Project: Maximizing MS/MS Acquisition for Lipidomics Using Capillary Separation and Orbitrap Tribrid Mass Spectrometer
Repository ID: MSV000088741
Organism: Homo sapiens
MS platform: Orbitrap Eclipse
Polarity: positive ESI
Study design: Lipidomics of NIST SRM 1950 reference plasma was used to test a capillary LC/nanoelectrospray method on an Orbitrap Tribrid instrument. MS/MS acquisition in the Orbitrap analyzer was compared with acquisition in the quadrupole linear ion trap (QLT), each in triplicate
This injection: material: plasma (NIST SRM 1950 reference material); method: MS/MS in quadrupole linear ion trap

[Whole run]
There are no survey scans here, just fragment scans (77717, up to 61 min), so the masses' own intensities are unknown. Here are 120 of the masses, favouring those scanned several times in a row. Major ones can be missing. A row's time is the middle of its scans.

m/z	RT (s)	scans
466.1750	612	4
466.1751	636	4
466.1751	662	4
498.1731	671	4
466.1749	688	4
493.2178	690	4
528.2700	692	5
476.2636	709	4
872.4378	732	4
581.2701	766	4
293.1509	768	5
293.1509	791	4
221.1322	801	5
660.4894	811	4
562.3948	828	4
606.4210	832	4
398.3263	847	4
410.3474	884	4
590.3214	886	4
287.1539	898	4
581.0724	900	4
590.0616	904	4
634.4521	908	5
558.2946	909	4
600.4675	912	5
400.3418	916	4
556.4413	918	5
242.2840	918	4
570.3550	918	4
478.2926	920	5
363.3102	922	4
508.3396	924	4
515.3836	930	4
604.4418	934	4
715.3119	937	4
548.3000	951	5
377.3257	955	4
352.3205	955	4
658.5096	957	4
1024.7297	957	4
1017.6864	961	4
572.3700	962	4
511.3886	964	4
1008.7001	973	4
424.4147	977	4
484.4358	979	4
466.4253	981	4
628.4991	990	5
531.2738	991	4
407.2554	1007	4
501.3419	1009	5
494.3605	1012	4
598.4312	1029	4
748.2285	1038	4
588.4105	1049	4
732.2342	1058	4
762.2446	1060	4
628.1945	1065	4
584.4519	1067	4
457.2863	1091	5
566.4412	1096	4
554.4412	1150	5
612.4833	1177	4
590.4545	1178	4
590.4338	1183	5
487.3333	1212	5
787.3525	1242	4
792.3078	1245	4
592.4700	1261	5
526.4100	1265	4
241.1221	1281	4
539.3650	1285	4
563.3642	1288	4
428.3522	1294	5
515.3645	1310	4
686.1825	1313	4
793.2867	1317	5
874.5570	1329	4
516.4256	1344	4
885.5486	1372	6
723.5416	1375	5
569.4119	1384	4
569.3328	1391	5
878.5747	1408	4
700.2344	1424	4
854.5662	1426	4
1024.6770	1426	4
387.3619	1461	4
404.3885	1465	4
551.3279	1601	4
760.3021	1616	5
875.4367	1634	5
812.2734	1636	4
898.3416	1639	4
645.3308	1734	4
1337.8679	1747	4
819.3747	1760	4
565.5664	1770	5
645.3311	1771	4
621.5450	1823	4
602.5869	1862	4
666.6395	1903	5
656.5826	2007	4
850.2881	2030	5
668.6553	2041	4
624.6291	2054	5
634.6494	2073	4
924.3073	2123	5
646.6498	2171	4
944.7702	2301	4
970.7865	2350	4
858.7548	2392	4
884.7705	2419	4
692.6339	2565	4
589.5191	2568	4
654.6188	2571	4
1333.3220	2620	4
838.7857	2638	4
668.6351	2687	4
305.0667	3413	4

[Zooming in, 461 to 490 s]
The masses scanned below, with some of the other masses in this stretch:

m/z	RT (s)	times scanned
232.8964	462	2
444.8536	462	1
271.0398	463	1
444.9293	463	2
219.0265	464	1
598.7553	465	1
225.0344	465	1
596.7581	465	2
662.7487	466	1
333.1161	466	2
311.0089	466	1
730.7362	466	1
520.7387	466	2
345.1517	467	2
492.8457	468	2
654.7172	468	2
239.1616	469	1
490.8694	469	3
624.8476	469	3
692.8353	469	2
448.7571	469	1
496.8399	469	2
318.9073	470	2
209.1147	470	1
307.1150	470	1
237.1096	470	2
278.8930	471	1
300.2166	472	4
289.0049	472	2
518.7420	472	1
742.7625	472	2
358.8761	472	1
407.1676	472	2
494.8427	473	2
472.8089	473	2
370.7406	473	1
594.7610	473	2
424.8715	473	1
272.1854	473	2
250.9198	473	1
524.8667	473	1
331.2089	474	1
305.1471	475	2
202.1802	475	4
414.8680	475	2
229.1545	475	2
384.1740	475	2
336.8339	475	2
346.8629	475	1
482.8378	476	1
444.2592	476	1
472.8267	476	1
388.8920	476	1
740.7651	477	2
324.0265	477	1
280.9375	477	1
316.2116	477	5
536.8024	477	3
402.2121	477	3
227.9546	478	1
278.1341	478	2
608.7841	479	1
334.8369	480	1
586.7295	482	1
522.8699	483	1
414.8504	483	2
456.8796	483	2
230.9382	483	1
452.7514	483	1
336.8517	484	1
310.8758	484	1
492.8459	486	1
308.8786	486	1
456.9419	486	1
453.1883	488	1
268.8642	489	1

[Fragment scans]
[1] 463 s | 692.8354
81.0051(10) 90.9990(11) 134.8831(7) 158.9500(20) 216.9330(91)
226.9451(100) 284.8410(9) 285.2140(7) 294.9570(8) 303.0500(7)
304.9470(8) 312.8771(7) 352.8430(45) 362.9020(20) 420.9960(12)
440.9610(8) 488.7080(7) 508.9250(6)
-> Reads as inorganic or metal-containing ion.

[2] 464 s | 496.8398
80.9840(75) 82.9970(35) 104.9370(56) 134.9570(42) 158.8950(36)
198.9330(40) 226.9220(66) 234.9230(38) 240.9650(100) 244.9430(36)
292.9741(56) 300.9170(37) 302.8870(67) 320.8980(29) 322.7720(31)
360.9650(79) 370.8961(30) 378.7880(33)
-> Reads as inorganic or metal-containing ion.

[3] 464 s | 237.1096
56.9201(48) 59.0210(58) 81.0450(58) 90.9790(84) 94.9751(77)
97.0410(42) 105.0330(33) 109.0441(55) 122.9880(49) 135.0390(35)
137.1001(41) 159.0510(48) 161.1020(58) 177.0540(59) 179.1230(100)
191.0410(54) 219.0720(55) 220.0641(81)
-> No confident match or formula.

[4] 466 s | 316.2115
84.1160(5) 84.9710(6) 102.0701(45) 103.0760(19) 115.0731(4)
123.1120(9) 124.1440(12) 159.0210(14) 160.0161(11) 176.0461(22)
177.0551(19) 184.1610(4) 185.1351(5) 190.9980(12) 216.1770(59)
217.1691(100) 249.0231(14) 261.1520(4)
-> Ion formula probably C16H30NO5+. This scan alone may not settle the call. Some main peaks are unassigned, so the spectrum may be mixed.

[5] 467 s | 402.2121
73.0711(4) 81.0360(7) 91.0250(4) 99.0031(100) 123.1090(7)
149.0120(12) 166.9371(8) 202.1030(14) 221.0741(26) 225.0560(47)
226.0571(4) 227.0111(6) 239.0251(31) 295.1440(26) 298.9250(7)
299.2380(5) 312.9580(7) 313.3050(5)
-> Reads as siloxane background ion. This scan alone may not settle the call.

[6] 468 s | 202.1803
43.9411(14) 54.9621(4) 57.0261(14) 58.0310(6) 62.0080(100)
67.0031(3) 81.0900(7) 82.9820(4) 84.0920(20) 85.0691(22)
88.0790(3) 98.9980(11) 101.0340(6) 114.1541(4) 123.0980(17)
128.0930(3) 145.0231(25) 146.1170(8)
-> Ion formula probably C11H24NO2+.

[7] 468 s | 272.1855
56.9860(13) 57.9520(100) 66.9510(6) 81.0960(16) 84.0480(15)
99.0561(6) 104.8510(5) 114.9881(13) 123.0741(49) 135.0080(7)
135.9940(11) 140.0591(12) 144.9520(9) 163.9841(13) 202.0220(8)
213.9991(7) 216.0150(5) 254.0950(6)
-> The ion is C14H26NO4+. This scan alone may not settle the call. Some main peaks are unassigned, so the spectrum may be mixed.

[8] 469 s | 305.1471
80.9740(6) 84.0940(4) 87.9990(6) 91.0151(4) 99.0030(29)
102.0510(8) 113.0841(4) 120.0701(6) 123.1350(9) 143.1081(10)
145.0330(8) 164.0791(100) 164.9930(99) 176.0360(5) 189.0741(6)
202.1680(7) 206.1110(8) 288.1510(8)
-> The ion is C14H22N2NaO4+. This scan alone may not settle the call.

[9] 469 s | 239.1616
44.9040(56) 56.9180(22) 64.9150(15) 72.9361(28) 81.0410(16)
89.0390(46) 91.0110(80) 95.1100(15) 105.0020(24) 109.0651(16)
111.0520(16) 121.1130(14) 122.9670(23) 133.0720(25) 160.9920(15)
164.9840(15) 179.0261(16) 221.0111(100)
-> Unassigned.

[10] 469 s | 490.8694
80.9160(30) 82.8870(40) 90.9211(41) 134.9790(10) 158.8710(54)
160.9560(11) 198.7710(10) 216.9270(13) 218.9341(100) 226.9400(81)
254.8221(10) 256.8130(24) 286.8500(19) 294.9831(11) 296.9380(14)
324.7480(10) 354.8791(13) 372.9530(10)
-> Reads as inorganic or metal-containing ion.

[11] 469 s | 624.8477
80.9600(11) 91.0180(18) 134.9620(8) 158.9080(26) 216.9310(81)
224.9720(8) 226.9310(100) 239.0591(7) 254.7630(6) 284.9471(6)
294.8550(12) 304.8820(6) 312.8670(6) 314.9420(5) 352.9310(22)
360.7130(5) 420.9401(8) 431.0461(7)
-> Ion formula probably C15H8BrNaO19P+.

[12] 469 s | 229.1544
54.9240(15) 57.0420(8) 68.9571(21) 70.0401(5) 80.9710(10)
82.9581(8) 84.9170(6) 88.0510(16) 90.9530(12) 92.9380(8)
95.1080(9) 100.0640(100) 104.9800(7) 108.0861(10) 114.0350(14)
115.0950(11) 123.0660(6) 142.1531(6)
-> Ion formula probably C11H21N2O3+. This scan alone may not settle the call.

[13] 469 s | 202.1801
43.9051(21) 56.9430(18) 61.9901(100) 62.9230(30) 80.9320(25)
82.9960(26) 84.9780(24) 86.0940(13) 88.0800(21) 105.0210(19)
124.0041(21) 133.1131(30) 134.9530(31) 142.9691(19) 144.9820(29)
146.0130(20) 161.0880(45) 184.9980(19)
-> Ion formula probably C11H24NO2+. Some main peaks are unassigned, so the spectrum may be mixed.

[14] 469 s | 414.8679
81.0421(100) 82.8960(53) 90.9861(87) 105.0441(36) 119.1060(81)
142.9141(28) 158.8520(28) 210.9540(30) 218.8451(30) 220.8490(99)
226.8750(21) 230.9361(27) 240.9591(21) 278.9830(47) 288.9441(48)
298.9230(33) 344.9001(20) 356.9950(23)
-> Reads as inorganic or metal-containing ion.

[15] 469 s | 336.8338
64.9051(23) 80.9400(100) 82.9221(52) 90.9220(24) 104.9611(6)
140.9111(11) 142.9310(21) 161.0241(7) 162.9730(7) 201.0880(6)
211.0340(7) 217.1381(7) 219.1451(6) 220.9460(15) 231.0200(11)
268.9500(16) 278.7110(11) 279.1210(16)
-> Reads as inorganic or metal-containing ion.

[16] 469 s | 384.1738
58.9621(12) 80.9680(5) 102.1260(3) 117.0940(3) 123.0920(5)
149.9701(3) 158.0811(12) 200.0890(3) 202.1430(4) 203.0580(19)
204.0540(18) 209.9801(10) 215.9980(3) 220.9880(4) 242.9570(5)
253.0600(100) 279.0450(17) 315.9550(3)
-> Ion formula probably C21H26N3O2S+. Some main peaks are unassigned, so the spectrum may be mixed.

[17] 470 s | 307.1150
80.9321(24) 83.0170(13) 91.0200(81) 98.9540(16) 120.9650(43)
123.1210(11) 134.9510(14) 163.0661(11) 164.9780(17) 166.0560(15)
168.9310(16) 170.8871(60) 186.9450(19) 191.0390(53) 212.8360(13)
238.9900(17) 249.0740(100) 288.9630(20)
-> Ion formula probably C14H20NaO6+. Some main peaks are unassigned, so the spectrum may be mixed.

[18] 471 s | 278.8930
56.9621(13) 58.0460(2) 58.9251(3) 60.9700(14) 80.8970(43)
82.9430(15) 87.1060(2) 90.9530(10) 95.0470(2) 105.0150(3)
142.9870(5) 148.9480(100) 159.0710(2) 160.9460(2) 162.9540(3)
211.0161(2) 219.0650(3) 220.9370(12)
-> Reads as inorganic or metal-containing ion.

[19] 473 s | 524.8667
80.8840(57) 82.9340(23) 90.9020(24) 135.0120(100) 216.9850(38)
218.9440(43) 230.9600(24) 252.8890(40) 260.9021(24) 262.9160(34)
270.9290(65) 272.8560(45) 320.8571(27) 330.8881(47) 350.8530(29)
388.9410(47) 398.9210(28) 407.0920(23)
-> Reads as inorganic or metal-containing ion.

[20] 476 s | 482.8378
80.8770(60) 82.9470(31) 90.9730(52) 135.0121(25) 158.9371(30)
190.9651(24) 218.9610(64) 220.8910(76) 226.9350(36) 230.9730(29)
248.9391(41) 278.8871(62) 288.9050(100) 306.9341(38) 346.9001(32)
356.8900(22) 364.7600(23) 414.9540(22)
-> Reads as inorganic or metal-containing ion.

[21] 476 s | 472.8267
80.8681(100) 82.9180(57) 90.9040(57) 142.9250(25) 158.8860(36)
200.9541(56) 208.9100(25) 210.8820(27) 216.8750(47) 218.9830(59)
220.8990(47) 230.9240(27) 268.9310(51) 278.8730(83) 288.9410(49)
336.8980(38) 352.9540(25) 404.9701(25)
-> Reads as inorganic or metal-containing ion.

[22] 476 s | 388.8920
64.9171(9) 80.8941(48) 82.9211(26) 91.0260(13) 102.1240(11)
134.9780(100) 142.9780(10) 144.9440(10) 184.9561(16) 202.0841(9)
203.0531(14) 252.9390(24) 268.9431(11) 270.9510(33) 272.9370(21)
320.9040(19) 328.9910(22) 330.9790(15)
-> Reads as inorganic or metal-containing ion.

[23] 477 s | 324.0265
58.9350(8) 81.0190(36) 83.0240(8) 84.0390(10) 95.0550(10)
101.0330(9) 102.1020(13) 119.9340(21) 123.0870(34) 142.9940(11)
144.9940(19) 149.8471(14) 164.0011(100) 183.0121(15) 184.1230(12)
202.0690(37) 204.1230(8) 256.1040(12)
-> Unknown.

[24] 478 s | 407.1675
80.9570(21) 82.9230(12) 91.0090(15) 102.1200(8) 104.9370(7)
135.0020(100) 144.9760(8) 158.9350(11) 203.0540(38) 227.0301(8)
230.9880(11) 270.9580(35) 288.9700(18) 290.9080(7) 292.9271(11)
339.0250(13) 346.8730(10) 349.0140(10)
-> Ion formula probably C19H28NaO8+. Some main peaks are unassigned, so the spectrum may be mixed.

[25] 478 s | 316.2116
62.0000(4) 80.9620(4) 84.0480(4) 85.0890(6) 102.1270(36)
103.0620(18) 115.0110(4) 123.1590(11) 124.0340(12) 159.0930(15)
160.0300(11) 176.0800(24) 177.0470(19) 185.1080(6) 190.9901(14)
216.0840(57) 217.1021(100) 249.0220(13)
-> The ion is C16H30NO5+. This scan alone may not settle the call. Some main peaks are unassigned, so the spectrum may be mixed.

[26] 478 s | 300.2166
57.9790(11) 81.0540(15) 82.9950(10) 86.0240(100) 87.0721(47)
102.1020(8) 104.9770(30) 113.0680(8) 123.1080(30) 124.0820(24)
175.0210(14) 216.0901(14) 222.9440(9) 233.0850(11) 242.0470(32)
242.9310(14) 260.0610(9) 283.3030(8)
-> Ion formula probably C16H30NO4+. Some main peaks are unassigned, so the spectrum may be mixed.

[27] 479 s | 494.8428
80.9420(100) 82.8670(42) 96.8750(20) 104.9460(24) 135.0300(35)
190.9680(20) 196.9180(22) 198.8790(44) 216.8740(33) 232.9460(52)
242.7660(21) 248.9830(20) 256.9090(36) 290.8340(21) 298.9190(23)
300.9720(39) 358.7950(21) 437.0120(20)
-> Reads as inorganic or metal-containing ion.

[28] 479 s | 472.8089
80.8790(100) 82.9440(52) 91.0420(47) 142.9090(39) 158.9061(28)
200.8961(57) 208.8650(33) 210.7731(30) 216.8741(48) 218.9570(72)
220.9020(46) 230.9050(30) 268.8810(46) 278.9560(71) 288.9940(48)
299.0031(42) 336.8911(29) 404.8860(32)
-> Reads as inorganic or metal-containing ion.

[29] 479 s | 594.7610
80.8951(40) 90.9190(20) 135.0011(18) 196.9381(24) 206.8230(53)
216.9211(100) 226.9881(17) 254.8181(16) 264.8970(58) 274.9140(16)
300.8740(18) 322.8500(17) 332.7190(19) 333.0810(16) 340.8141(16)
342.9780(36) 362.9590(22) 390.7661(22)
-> Reads as inorganic or metal-containing ion.

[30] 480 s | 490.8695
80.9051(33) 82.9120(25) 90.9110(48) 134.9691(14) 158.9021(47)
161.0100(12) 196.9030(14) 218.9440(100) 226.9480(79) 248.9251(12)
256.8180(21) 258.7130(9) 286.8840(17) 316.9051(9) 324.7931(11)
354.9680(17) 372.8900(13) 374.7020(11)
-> Reads as inorganic or metal-containing ion.

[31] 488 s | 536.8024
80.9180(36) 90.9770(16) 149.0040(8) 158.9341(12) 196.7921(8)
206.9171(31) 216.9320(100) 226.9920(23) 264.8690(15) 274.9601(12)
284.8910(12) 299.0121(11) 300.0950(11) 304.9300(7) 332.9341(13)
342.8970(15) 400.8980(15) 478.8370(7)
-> Reads as inorganic or metal-containing ion.

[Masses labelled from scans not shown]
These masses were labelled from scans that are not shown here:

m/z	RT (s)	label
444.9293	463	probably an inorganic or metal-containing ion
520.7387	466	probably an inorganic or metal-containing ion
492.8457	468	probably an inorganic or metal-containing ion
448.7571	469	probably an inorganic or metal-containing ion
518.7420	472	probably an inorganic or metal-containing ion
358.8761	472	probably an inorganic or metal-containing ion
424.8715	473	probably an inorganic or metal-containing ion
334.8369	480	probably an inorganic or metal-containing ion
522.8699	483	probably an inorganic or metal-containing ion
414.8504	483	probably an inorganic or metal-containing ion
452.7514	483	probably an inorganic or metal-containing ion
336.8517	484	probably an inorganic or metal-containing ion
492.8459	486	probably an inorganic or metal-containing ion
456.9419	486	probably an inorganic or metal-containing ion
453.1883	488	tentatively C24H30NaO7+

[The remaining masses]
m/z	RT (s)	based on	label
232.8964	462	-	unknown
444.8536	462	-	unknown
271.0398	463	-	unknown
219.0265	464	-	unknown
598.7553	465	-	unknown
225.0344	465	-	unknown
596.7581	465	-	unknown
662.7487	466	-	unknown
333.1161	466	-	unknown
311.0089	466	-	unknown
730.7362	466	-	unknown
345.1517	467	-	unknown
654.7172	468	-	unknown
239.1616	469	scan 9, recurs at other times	unknown (perhaps background, or a peak's tail)
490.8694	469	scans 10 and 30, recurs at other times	probably an inorganic or metal-containing ion (perhaps background, or a peak's tail)
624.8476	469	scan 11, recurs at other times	tentatively C15H8BrNaO19P+ (perhaps background, or a peak's tail)
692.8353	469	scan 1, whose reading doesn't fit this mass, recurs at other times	unknown (perhaps background, or a peak's tail)
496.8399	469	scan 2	probably an inorganic or metal-containing ion
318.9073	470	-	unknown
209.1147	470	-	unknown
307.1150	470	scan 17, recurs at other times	tentatively C14H20NaO6+ (the spectrum may be mixed) (perhaps background, or a peak's tail)
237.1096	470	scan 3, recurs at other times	unknown (perhaps background, or a peak's tail)
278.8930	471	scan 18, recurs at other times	probably an inorganic or metal-containing ion (perhaps background, or a peak's tail)
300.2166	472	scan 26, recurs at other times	tentatively C16H30NO4+ (the spectrum may be mixed) (perhaps background, or a peak's tail)
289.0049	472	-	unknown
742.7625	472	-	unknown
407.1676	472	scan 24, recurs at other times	tentatively C19H28NaO8+ (the spectrum may be mixed) (perhaps background, or a peak's tail)
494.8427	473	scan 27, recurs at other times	probably an inorganic or metal-containing ion (perhaps background, or a peak's tail)
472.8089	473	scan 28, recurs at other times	probably an inorganic or metal-containing ion (perhaps background, or a peak's tail)
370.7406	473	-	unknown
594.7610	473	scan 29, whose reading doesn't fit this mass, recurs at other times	unknown (perhaps background, or a peak's tail)
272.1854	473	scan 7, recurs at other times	probably C14H26NO4+ (the spectrum may be mixed) (perhaps background, or a peak's tail)
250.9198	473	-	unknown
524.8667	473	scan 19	probably an inorganic or metal-containing ion
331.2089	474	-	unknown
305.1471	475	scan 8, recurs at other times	probably C14H22N2NaO4+ (perhaps background, or a peak's tail)
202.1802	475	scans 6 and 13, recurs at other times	tentatively C11H24NO2+ (perhaps background, or a peak's tail)
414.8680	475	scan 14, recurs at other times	probably an inorganic or metal-containing ion (perhaps background, or a peak's tail)
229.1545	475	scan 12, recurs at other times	tentatively C11H21N2O3+ (perhaps background, or a peak's tail)
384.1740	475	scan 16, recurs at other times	tentatively C21H26N3O2S+ (the spectrum may be mixed) (perhaps background, or a peak's tail)
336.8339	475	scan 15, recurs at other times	probably an inorganic or metal-containing ion (perhaps background, or a peak's tail)
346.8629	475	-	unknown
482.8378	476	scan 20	probably an inorganic or metal-containing ion
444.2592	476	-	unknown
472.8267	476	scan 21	probably an inorganic or metal-containing ion
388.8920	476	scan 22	probably an inorganic or metal-containing ion
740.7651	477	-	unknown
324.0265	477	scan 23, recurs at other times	unknown (perhaps background, or a peak's tail)
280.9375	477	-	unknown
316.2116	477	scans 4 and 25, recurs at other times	tentatively C16H30NO5+ (the spectrum may be mixed) (perhaps background, or a peak's tail)
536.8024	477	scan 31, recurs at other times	probably an inorganic or metal-containing ion (perhaps background, or a peak's tail)
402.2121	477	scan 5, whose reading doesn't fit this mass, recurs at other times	unknown (perhaps background, or a peak's tail)
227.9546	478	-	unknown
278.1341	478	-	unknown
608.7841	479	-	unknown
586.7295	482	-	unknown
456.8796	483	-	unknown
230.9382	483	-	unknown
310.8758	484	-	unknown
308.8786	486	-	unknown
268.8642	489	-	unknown